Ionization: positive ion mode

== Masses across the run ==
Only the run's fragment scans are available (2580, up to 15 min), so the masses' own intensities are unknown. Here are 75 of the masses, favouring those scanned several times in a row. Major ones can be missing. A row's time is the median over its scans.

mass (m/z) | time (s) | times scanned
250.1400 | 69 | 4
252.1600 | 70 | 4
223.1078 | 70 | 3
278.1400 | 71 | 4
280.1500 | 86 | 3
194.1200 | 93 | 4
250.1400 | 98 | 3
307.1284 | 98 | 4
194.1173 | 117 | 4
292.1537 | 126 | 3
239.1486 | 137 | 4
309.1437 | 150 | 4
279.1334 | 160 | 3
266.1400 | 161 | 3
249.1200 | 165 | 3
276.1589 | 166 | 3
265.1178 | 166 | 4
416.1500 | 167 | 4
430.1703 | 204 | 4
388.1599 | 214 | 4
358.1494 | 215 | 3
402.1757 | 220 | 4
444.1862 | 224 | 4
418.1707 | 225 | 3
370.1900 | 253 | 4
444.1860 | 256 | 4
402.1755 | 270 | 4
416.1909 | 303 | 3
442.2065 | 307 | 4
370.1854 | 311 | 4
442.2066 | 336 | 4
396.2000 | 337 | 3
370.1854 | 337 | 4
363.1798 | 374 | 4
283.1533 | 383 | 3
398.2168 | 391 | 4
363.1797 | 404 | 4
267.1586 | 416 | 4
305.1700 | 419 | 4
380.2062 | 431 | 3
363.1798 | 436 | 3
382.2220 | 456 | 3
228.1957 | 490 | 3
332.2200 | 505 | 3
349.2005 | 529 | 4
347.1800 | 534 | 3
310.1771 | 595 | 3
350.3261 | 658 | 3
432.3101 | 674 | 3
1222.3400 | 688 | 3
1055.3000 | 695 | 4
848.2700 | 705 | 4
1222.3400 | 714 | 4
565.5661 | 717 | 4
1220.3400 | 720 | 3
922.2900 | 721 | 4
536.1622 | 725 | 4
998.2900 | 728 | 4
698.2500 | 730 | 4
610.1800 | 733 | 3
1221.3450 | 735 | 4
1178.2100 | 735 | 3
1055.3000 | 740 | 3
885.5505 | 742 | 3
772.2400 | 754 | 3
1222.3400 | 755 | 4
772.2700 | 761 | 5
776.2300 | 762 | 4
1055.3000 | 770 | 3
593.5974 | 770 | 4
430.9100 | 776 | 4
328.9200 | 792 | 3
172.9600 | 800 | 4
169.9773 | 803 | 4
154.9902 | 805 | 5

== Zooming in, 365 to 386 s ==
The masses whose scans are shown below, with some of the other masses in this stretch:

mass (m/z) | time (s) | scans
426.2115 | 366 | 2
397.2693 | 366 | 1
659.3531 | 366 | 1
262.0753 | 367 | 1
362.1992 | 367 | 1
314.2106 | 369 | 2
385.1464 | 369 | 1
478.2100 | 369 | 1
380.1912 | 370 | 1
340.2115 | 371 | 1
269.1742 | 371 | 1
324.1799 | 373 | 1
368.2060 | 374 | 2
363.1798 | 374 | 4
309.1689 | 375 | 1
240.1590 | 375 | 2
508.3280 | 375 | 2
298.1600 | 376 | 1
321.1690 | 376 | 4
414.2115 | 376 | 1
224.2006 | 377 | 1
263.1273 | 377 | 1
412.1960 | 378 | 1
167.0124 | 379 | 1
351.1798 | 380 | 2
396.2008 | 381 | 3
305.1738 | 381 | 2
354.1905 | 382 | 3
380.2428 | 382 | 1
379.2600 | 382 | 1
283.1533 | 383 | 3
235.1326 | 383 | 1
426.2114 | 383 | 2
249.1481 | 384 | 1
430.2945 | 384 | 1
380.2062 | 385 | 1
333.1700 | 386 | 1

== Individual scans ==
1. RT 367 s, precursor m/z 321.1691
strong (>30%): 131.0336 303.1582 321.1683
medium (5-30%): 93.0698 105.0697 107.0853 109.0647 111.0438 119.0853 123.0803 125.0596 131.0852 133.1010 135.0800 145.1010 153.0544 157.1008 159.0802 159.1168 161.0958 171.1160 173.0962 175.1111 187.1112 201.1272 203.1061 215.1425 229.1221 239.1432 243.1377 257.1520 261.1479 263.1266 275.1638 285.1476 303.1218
The ion is C18H25O5+.

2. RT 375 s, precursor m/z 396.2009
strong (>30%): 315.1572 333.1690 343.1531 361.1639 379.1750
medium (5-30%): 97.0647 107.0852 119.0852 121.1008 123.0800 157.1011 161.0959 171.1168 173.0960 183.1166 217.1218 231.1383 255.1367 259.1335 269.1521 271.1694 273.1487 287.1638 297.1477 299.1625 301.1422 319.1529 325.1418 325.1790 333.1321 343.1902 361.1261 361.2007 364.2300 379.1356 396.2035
Likely formula C20H26O7 ([M+NH4]+, ion C20H30NO7+).

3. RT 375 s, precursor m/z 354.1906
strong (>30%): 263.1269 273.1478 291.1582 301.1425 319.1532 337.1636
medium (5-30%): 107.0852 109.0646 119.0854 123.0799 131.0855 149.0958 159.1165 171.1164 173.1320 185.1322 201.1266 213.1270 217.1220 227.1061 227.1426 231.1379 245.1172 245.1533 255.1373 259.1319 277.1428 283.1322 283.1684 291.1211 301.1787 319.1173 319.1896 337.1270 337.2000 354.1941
Likely formula C18H24O6 ([M+NH4]+, ion C18H28NO6+).

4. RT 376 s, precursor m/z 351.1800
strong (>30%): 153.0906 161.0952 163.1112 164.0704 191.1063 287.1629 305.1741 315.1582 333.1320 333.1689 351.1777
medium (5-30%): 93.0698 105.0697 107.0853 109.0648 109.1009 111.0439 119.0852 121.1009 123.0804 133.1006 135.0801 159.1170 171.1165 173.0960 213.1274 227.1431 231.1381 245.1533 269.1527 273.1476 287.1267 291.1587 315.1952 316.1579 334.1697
The ion is C19H27O6+.

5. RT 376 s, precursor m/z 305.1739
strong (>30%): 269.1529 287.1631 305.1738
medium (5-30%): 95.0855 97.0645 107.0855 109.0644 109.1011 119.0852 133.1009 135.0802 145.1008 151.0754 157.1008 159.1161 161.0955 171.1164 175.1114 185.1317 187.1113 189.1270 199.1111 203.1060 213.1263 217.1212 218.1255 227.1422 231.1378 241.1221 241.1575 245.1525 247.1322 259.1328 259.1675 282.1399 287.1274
The ion is C18H25O4+.

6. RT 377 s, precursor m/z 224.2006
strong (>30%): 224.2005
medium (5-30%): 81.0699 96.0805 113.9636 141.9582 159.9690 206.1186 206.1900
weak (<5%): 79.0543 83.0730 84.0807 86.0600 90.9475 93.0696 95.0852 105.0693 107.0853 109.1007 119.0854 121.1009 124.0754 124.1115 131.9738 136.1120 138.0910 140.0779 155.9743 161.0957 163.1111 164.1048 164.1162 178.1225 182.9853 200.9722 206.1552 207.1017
The ion is C14H26NO+.

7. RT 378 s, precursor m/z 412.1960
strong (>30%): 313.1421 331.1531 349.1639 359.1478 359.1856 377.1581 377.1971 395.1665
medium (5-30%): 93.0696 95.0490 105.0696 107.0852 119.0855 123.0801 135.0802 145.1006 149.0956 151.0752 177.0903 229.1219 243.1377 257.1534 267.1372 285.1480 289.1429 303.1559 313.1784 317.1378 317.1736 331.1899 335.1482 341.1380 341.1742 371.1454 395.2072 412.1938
Likely formula C20H26O8 ([M+NH4]+, ion C20H30NO8+).

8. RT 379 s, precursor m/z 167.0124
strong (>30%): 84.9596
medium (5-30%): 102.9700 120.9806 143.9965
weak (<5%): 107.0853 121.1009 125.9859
Reads as inorganic or metal-containing ion.

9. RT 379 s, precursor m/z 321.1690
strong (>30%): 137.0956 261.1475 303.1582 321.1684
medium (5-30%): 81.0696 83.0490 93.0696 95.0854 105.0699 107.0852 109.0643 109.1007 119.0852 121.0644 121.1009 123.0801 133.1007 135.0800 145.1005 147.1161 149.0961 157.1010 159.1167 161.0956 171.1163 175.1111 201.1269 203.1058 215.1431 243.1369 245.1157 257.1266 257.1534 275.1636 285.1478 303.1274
The ion is C18H25O5+.

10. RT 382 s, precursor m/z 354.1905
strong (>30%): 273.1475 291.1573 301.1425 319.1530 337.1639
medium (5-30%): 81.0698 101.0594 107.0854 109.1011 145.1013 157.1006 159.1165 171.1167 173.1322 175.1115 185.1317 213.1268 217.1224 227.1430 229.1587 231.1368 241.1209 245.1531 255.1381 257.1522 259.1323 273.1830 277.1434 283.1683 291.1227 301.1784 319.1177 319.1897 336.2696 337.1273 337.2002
Likely formula C18H24O6 ([M+NH4]+, ion C18H28NO6+).

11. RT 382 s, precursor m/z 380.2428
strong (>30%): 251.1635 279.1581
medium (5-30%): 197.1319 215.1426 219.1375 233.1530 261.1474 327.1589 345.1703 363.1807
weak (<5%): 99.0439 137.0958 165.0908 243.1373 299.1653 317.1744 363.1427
Candidate ion formulas, none certain: C21H34NO5+ 0.34. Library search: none.

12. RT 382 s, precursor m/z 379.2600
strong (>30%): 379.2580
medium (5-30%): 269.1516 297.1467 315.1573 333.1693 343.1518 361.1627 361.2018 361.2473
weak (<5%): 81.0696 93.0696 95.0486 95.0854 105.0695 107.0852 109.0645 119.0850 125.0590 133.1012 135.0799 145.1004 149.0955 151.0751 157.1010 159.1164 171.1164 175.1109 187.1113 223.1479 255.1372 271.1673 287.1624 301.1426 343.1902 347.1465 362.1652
Tentative composition C21H35N2O4+.

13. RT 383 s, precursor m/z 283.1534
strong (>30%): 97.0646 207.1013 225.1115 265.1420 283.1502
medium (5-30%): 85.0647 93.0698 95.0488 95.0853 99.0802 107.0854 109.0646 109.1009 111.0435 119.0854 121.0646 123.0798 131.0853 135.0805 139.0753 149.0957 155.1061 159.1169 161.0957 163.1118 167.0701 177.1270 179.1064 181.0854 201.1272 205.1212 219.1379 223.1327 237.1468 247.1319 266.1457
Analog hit: Dihydroartemisinin | CC1CCC2C(C)C(O)OC3OC4(C)CCC1C32OO4 | [M+H-2H2O]+ | delta +34.0055 | +H2O2. Ion formula C15H23O5+. The formula is firmer than the structure.

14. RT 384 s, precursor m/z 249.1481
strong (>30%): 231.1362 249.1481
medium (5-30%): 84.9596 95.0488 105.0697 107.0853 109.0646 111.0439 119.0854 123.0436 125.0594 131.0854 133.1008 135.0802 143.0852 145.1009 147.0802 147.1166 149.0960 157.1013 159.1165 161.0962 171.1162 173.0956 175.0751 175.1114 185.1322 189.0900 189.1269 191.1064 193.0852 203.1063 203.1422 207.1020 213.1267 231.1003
Neutral losses: C3H6 to 207.1020, CH2O2 to 203.1422, C2H6O to 203.1063, C2H4O2 to 189.1269. Likely formula C15H20O3 ([M+H]+, ion C15H21O3+).

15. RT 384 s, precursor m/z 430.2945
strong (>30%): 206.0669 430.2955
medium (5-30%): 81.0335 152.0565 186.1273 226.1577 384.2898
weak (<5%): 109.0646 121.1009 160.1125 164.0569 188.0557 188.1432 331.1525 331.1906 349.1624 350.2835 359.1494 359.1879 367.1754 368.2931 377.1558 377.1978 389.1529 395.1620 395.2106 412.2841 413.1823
Neutral losses: CH2O2 to 384.2898. Tentative composition C26H40NO4+.

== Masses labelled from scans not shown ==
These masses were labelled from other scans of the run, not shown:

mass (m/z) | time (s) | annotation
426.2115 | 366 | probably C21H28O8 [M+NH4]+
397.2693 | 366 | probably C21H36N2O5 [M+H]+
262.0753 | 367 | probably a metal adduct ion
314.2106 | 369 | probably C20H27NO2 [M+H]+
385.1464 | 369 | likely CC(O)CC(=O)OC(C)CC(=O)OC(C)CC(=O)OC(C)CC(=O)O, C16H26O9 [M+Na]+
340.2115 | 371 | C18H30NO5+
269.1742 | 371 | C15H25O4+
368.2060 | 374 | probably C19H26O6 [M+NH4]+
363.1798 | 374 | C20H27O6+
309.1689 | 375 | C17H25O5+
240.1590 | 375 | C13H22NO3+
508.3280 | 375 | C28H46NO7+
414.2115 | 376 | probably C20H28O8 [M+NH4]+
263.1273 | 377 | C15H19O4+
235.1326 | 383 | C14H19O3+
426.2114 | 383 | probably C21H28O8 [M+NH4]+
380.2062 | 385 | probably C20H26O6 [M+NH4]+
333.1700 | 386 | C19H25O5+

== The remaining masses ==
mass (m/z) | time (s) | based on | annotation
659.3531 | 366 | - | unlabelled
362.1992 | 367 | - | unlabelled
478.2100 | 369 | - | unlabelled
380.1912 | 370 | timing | probably [M+NH4]+ of the molecule that gives 385.1464 (C16H26O9)
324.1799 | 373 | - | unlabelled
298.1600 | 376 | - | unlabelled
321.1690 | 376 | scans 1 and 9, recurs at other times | C18H25O5+ (perhaps background, or a peak's tail)
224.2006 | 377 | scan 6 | C14H26NO+
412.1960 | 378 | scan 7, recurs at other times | probably C20H26O8 [M+NH4]+ (perhaps background, or a peak's tail)
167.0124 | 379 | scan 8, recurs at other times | probably an inorganic or metal-containing ion (perhaps background, or a peak's tail)
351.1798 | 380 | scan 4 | C19H27O6+
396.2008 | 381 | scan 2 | probably C20H26O7 [M+NH4]+
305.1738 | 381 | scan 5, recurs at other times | C18H25O4+ (perhaps background, or a peak's tail)
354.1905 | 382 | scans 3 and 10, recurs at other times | probably C18H24O6 [M+NH4]+ (perhaps background, or a peak's tail)
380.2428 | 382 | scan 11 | unlabelled
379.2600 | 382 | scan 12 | tentatively C21H35N2O4+
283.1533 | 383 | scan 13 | C15H23O5+
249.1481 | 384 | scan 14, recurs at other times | probably C15H20O3 [M+H]+ (perhaps background, or a peak's tail)
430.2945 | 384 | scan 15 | tentatively C26H40NO4+

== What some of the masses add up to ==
- At 369 s, 2 masses probably come from one molecule, likely CC(O)CC(=O)OC(C)CC(=O)OC(C)CC(=O)OC(C)CC(=O)O (C16H26O9): 385.1464 [M+Na]+ and 380.1912 [M+NH4]+.